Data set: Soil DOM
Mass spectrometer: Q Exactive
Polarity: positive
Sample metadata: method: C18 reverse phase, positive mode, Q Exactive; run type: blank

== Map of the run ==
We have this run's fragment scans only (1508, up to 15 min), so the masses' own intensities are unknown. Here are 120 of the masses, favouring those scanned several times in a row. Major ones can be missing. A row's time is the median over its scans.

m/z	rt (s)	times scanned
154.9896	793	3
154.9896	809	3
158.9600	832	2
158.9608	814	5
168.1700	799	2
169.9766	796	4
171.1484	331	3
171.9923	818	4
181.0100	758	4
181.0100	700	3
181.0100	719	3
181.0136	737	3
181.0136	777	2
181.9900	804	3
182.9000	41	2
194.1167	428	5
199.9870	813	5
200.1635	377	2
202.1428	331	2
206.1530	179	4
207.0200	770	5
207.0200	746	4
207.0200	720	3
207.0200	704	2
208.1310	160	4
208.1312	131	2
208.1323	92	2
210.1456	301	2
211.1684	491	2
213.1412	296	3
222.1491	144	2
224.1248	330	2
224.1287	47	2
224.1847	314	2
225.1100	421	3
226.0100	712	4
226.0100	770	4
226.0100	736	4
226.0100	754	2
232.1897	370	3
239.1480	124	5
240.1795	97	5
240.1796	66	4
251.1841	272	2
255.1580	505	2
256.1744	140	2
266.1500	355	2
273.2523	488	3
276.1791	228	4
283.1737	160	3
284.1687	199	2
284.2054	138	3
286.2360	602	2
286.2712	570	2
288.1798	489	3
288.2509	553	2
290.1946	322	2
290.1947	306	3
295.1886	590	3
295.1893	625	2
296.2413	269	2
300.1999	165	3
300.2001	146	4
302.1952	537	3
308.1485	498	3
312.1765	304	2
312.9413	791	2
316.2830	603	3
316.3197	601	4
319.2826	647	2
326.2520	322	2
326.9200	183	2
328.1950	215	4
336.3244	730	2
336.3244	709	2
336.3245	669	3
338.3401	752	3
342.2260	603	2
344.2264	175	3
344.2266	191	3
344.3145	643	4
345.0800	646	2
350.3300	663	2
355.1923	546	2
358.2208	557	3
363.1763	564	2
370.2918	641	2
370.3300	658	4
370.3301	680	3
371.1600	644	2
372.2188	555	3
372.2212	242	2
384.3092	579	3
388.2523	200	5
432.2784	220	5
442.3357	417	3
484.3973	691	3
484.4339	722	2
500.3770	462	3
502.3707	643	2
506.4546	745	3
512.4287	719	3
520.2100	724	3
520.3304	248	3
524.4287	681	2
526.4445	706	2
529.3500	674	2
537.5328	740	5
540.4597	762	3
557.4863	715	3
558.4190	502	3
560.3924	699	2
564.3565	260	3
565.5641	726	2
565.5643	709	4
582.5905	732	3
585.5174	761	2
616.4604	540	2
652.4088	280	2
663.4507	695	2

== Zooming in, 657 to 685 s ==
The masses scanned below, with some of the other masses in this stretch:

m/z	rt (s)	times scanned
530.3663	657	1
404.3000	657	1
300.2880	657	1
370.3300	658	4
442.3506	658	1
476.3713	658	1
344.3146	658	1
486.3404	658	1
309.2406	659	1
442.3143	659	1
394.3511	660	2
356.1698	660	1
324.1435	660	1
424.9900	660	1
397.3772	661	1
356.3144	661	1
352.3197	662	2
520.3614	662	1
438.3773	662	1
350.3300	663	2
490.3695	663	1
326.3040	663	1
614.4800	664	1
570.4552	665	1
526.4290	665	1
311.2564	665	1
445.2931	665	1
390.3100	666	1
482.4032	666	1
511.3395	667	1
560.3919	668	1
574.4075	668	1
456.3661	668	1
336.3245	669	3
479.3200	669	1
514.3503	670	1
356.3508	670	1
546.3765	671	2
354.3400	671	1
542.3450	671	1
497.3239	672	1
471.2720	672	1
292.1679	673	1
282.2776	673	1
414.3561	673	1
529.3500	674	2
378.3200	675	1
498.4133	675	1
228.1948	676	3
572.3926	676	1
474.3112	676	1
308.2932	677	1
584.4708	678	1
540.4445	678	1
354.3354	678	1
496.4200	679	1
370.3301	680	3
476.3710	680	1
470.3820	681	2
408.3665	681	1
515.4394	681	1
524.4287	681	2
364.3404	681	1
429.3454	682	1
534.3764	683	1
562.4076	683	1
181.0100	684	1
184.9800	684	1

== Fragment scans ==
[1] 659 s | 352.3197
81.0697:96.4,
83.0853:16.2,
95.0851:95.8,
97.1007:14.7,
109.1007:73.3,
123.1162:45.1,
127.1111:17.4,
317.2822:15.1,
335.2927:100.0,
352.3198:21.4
Peaks explained: 335.2927 C22H39O2+, 127.1111 C8H15O+, 123.1162 C9H15+, 109.1007 C8H13+, 95.0851 C7H11+, 81.0697 C6H9+. Composition C22H42NO2+; not identified further. (p = 1.00)

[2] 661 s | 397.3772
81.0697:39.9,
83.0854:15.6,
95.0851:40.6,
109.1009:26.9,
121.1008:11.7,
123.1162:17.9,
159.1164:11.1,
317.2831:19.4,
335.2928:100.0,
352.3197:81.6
Precursor loses C2H7N to 352.3197. Best ion formula, uncertain: C24H49N2O2+. Another ion of the same compound would help confirm this. (p = 0.53)

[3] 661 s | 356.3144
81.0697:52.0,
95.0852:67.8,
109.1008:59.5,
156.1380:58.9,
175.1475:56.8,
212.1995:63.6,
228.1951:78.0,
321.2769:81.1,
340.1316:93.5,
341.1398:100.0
Precursor loses H2O + NH3 to 321.2769. Fragments: 321.2769 C21H37O2+, 228.1951 C13H26NO2+. Composition C21H42NO3+; not identified further. (p = 0.94)

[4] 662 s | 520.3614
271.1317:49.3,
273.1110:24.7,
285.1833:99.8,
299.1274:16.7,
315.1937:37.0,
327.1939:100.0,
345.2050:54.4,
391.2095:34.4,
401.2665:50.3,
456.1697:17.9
Fragment formulas: 345.2050 C21H29O4+, 285.1833 C19H25O2+. Likely formula C30H46O6 ([M+NH4]+, ion C30H50NO6+). (p = 0.85)

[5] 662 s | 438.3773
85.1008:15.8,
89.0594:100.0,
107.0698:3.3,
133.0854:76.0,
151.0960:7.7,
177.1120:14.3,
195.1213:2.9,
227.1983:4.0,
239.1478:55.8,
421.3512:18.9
Assigned product ions: 421.3512 C23H49O6+, 239.1478 C10H23O6+, 85.1008 C6H13+. Likely formula C23H48O6 ([M+NH4]+, ion C23H52NO6+). (p = 0.98)

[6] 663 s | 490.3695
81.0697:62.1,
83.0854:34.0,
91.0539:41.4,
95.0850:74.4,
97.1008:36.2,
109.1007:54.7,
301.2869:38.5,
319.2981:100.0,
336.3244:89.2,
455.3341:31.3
Small ions: 109.1007 C8H13+, 97.1008 C7H13+, 95.0850 C7H11+, 91.0539 C7H7+, 81.0697 C6H9+. Often a marker: 91.0539 (benzyl or tropylium); isomers are possible. Formula candidates: C30H52NO2S+, score 0.19. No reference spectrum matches.

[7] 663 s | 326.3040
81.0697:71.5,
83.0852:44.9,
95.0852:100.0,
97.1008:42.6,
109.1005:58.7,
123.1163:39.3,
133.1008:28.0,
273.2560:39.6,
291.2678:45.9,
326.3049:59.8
Peaks explained: 291.2678 C20H35O+, 109.1005 C8H13+, 97.1008 C7H13+, 95.0852 C7H11+, 83.0852 C6H11+, 81.0697 C6H9+. Composition C20H40NO2+; not identified further. (p = 0.99)

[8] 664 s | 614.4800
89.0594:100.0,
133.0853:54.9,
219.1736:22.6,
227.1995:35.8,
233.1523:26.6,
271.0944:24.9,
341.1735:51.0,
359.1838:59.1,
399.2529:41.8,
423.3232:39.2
Fragments: 133.0853 C6H13O3+, 89.0594 C4H9O2+. Best ion formula, uncertain: C31H68NO10+. (p = 0.51).
Structure candidates for C31H64O10 [M+NH4]+, most likely first: CCCCCCCCCCCCCOCCOCCOCCOCCOCCOCCOCCOCCOCCO, p=0.10; something else, p=0.90

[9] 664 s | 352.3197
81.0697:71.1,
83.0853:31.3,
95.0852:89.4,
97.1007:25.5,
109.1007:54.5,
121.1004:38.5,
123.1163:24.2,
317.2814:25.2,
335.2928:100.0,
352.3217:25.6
Fragments: 335.2928 C22H39O2+, 95.0852 C7H11+. Composition C22H42NO2+; not identified further. (p = 1.00)

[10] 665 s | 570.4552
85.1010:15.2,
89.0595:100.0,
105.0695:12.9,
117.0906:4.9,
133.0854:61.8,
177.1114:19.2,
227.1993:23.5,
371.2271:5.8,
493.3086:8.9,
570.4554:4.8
Fragment formulas: 227.1993 C14H27O2+, 133.0854 C6H13O3+, 89.0595 C4H9O2+. Likely formula C29H60O9 ([M+NH4]+, ion C29H64NO9+). (p = 0.93)

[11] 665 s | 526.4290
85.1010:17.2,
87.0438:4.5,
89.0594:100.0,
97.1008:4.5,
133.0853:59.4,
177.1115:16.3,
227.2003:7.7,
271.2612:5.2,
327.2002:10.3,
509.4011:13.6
Peaks explained: 509.4011 C27H57O8+, 327.2002 C14H31O8+, 271.2612 C17H35O2+, 227.2003 C14H27O2+, 97.1008 C7H13+, 85.1010 C6H13+. Likely formula C27H56O8 ([M+NH4]+, ion C27H60NO8+). (p = 0.95). Class: Organooxygen compounds.
Structure candidates for C27H56O8 [M+NH4]+, most likely first: CCCCCCCCCCCCCOCCOCCOCCOCCOCCOCCOCCO, p=0.19; CCCCCCCCCCCC(C)OCCOCCOCCOCCOCCOCCOCCO (in silico), p=0.10; something else, p=0.71

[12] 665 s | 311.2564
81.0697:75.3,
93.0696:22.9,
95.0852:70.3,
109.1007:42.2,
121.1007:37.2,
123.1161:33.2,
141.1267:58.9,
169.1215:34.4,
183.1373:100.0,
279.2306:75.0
Precursor loses CH4O to 279.2306. Probably FA 18:2;O methyl ester, C19H34O3, as [M+H]+. (p = 0.80)

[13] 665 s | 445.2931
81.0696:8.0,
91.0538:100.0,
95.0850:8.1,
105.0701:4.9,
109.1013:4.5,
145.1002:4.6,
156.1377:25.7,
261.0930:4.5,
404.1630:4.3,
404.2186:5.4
Fragment formulas: 145.1002 C11H13+, 109.1013 C8H13+, 105.0701 C8H9+, 95.0850 C7H11+, 91.0538 C7H7+, 81.0696 C6H9+. Likely formula C27H40O5 ([M+H]+, ion C27H41O5+). (p = 0.72)

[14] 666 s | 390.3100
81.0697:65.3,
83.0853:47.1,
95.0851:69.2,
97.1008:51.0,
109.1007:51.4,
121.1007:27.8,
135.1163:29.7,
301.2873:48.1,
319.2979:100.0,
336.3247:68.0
Small ions: 109.1007 C8H13+, 97.1008 C7H13+, 95.0851 C7H11+, 83.0853 C6H11+, 81.0697 C6H9+. No confident formula. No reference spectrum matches.

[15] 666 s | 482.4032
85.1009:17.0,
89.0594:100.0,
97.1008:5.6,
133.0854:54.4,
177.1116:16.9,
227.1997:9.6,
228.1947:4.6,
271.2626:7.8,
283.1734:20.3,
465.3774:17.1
Assigned product ions: 465.3774 C25H53O7+, 283.1734 C12H27O7+, 228.1947 C13H26NO2+, 227.1997 C14H27O2+, 97.1008 C7H13+, 85.1009 C6H13+. Likely formula C25H52O7 ([M+NH4]+, ion C25H56NO7+). (p = 0.97) Class: Organooxygen compounds.

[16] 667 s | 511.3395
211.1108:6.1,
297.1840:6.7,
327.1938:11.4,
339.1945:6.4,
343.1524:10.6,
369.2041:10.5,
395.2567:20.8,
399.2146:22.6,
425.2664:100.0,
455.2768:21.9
Assigned product ions: 455.2768 C28H39O5+, 425.2664 C27H37O4+, 399.2146 C24H31O5+, 395.2567 C26H35O3+, 343.1524 C20H23O5+, 327.1938 C21H27O3+. Composition C32H47O5+; not identified further. (p = 0.96)

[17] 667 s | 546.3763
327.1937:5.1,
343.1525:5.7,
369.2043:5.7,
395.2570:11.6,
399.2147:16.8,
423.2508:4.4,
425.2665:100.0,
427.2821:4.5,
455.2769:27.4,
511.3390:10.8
Precursor loses H2O + NH3 to 511.3390. Best ion formula, uncertain: C32H52NO6+. Another ion of the same compound would help confirm this. Some main peaks are unassigned, so the spectrum may be mixed.

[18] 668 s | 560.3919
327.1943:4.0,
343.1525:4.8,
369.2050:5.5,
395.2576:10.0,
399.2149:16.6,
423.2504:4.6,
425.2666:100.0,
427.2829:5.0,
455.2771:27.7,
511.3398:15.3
Fragment formulas: 511.3398 C32H47O5+, 427.2829 C27H39O4+. Best ion formula, uncertain: C33H54NO6+. Some main peaks are unassigned, so the spectrum may be mixed.

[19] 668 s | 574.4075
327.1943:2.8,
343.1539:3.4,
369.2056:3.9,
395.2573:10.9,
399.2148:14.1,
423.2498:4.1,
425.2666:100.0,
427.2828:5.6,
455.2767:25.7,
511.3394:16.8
Peaks explained: 511.3394 C32H47O5+, 427.2828 C27H39O4+. Best ion formula, uncertain: C34H56NO6+. Some main peaks are unassigned, so the spectrum may be mixed.

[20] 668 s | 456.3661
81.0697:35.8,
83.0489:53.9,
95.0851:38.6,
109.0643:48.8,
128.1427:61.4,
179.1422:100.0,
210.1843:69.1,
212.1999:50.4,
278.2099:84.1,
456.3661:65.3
Formula candidates: C26H50NO5+, score 0.85. Assuming C26H50NO5+: peaks explained: 212.1999 C13H26NO+, 210.1843 C13H24NO+, 179.1422 C12H19O+, 128.1427 C8H18N+, 109.0643 C7H9O+, 83.0489 C5H7O+. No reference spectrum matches.

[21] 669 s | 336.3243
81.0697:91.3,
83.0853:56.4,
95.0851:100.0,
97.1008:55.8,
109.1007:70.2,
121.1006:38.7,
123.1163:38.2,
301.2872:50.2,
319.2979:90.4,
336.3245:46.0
Assigned ions: 319.2979 C22H39O+, 109.1007 C8H13+, 97.1008 C7H13+, 95.0851 C7H11+, 83.0853 C6H11+, 81.0697 C6H9+. Composition C22H42NO+; not identified further. (p = 0.99)

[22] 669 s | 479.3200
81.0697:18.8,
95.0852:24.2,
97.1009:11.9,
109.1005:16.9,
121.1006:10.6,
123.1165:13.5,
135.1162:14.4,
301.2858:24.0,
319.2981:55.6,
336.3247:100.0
Small ions: 135.1162 C10H15+, 123.1165 C9H15+, 109.1005 C8H13+, 95.0852 C7H11+, 81.0697 C6H9+. Formula candidates: C25H43N4O5+, score 0.15. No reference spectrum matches.

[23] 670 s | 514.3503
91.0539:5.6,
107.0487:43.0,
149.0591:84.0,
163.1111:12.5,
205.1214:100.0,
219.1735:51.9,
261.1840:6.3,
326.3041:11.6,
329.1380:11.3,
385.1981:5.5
Assigned product ions: 219.1735 C15H23O+, 205.1214 C13H17O2+, 149.0591 C9H9O2+, 107.0487 C7H7O+. Likely formula C31H44O5 ([M+NH4]+, ion C31H48NO5+). (p = 0.87).
Structure candidates for C31H44O5 [M+NH4]+, most likely first: Cc1cc(CCC(=O)O)cc(C(C)(C)C)c1OC(=O)CCc1cc(C(C)(C)C)c(O)c(C(C)(C)C)c1, p=0.15; something else, p=0.85

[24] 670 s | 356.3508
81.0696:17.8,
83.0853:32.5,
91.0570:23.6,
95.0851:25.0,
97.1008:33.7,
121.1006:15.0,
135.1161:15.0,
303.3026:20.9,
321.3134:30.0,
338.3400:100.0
Peaks explained: 338.3400 C22H44NO+, 97.1008 C7H13+. Composition C22H46NO2+; not identified further. (p = 1.00) Class: Fatty Acyls.

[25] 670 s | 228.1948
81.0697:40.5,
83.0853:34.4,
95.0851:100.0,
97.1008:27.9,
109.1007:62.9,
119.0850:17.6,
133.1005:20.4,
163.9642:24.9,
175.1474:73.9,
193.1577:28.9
Assigned ions: 175.1474 C13H19+, 95.0851 C7H11+. Composition C13H26NO2+; not identified further. (p = 1.00) Class: Fatty Acyls.

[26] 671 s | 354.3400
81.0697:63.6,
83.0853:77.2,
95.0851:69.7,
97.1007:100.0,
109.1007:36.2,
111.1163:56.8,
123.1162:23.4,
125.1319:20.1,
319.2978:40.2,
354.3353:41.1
Small ions: 111.1163 C8H15+, 97.1007 C7H13+, 95.0851 C7H11+, 83.0853 C6H11+, 81.0697 C6H9+. No confident formula. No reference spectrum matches.

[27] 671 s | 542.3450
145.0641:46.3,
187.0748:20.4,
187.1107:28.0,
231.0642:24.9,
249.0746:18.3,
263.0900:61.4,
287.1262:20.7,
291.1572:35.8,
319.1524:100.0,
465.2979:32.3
Assigned product ions: 319.1524 C18H23O5+, 263.0900 C14H15O5+, 145.0641 C10H9O+. Composition C32H48NO6+; not identified further. (p = 0.99)

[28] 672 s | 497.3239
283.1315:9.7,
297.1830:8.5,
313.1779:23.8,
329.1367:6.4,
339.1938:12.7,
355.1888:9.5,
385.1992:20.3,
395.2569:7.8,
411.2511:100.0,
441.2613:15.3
Comes out with scan 23, and the two masses fit one molecule, C31H44O5, as [M+NH4]+ there and [M+H]+ here. So this ion is probably C31H45O5+.

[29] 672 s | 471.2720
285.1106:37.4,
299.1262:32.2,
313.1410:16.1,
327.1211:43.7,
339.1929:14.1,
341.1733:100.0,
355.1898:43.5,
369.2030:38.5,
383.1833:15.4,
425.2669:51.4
Peaks explained: 425.2669 C27H37O4+, 341.1733 C21H25O4+. Composition C28H39O6+; not identified further. (p = 0.96)

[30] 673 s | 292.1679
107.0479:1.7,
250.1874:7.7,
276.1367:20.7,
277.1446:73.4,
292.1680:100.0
Likely formula C20H21NO ([M+H]+, ion C20H22NO+). (p = 0.70)

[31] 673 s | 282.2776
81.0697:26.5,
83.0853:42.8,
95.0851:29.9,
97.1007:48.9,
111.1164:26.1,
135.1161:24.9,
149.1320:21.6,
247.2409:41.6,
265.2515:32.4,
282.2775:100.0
Neutral losses: H3N (ammonia) to 265.2515. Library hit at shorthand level: FA 18:1 amide | C18H35NO | [M+H]+.

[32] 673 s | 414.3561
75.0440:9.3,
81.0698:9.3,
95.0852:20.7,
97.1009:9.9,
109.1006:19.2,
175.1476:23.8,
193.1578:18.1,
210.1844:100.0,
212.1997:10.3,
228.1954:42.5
Peaks explained: 228.1954 C13H26NO2+, 210.1844 C13H24NO+, 175.1476 C13H19+, 95.0852 C7H11+. Best ion formula, uncertain: C24H48NO4+. (p = 0.85)

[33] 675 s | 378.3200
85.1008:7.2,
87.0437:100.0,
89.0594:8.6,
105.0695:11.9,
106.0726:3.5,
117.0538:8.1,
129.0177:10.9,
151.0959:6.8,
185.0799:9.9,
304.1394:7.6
Fragment formulas: 151.0959 C6H15O4+, 117.0538 C5H9O3+, 105.0695 C8H9+, 87.0437 C4H7O2+, 85.1008 C6H13+. Likely formula C20H40O5 ([M+NH4]+, ion C20H44NO5+). (p = 0.91).
Structure candidates for C20H40O5 [M+NH4]+, most likely first: 2-[2-(2-dodecoxyethoxy)ethoxy]ethyl acetate, CCCCCCCCCCCCOCCOCCOCCOC(C)=O, p=0.07; methyl 3-[2-(2-dodecoxyethoxy)ethoxy]propanoate, CCCCCCCCCCCCOCCOCCOCCC(=O)OC, p=0.04; something else, p=0.89

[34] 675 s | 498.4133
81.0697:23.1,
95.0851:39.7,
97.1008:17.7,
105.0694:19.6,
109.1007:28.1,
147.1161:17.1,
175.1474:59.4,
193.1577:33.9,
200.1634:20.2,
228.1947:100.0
Peaks explained: 228.1947 C13H26NO2+, 193.1577 C13H21O+, 175.1474 C13H19+, 95.0851 C7H11+. Level 4: C29H56NO5+.

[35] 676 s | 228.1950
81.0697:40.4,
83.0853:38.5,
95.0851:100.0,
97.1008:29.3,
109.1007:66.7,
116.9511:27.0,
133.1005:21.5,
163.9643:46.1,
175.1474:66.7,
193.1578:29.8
Composition C13H26NO2+; not identified further. (p = 0.99)

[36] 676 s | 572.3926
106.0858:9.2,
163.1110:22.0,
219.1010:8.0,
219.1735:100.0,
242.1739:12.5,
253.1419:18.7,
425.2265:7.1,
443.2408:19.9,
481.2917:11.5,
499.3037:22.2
Assigned product ions: 499.3037 C30H43O6+, 219.1735 C15H23O+. Likely formula C34H50O6 ([M+NH4]+, ion C34H54NO6+). (p = 0.88)

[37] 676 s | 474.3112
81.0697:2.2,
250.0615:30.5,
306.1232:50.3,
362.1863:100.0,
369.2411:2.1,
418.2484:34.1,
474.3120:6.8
Precursor loses C4H8 to 418.2484. Best ion formula, uncertain: C28H45NO3P+. (p = 0.72). Class: Benzene and substituted derivatives.
Structure candidates for C28H44NO3P [M+H]+, most likely first: CC(C)(C)c1ccc(OP(N)(=O)Oc2ccc(C(C)(C)C)cc2C(C)(C)C)c(C(C)(C)C)c1 (in silico), p=0.18; something else, p=0.82

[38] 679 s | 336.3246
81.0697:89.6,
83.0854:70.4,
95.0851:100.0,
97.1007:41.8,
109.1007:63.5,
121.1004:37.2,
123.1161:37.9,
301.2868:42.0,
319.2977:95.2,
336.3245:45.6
Composition C22H42NO+; not identified further. (p = 0.99)

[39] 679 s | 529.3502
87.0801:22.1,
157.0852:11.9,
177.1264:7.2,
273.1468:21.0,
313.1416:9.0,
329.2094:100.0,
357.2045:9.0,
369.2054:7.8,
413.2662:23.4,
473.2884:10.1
Peaks explained: 413.2662 C26H37O4+, 329.2094 C21H29O3+, 87.0801 C5H11O+. Composition C32H49O6+; not identified further. (p = 0.99)

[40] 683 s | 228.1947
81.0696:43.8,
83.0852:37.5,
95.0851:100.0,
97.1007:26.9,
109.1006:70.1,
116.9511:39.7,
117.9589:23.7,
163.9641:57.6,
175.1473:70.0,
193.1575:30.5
Peaks explained: 193.1575 C13H21O+, 175.1473 C13H19+, 109.1006 C8H13+, 95.0851 C7H11+, 83.0852 C6H11+, 81.0696 C6H9+. Composition C13H26NO2+; not identified further. (p = 0.99)

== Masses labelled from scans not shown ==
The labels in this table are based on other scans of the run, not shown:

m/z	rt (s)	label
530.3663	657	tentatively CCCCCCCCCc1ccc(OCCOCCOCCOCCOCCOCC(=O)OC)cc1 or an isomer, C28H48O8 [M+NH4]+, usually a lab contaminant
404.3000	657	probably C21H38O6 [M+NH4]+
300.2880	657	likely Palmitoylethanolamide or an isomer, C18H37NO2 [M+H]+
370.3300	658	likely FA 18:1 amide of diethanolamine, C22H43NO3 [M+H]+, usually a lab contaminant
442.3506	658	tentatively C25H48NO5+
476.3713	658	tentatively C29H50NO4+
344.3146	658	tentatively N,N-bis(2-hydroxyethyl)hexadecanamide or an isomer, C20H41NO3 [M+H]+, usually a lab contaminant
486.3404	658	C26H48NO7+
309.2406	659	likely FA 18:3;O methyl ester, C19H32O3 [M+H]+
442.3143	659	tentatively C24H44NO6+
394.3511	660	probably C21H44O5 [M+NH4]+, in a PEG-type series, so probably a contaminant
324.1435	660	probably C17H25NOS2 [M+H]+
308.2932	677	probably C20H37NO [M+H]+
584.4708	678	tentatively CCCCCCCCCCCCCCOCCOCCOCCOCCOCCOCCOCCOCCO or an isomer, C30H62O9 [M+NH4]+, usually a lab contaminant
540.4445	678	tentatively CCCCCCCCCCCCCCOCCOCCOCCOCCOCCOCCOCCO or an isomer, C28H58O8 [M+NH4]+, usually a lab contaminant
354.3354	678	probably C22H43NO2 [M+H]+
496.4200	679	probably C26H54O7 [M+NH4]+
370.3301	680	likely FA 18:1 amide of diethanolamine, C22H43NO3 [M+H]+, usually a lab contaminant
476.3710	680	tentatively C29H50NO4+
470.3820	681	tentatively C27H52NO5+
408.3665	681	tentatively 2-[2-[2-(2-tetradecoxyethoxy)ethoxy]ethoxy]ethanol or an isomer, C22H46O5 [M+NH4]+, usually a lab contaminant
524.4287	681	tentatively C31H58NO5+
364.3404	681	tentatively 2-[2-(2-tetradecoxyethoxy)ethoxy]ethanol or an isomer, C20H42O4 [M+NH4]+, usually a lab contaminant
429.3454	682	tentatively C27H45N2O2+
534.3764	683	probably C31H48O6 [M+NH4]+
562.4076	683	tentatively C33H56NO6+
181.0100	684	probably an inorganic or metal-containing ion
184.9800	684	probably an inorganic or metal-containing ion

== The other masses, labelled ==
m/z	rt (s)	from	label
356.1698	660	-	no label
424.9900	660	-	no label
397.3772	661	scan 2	tentatively C24H49N2O2+
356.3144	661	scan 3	C21H42NO3+
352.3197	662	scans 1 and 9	C22H42NO2+
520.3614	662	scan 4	probably C30H46O6 [M+NH4]+
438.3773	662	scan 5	probably C23H48O6 [M+NH4]+, in a PEG-type series, so probably a contaminant
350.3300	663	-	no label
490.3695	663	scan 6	no label
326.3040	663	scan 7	C20H40NO2+
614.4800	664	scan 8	tentatively C31H68NO10+, in a PEG-type series, so probably a contaminant
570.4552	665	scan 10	probably C29H60O9 [M+NH4]+, in a PEG-type series, so probably a contaminant
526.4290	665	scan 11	probably C27H56O8 [M+NH4]+, in a PEG-type series, so probably a contaminant
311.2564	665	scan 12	likely FA 18:2;O methyl ester, C19H34O3 [M+H]+
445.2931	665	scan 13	probably C27H40O5 [M+H]+
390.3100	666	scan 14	no label
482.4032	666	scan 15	probably C25H52O7 [M+NH4]+, in a PEG-type series, so probably a contaminant
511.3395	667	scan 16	C32H47O5+
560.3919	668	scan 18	tentatively C33H54NO6+ (the spectrum may be mixed)
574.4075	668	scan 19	tentatively C34H56NO6+ (the spectrum may be mixed)
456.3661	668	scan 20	no label
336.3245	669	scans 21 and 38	C22H42NO+
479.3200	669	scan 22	no label
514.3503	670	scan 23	probably C31H44O5 [M+NH4]+
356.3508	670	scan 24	C22H46NO2+
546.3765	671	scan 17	tentatively C32H52NO6+ (the spectrum may be mixed)
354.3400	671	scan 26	no label
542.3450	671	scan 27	C32H48NO6+
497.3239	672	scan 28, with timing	probably [M+H]+ of the molecule that gives 514.3503 (C31H44O5)
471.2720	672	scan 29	C28H39O6+
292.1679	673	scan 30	probably C20H21NO [M+H]+
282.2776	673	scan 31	putatively FA 18:1 amide, C18H35NO [M+H]+, usually a lab contaminant
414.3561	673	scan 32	tentatively C24H48NO4+
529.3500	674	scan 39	C32H49O6+
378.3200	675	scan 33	probably C20H40O5 [M+NH4]+
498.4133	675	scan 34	C29H56NO5+
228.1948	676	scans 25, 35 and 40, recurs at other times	C13H26NO2+ (perhaps background, or a peak's tail)
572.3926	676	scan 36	probably C34H50O6 [M+NH4]+
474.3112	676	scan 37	tentatively C28H45NO3P+
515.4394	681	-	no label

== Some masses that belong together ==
- At 670 s, 2 masses probably come from one molecule, C31H44O5: 514.3503 [M+NH4]+ and 497.3239 [M+H]+.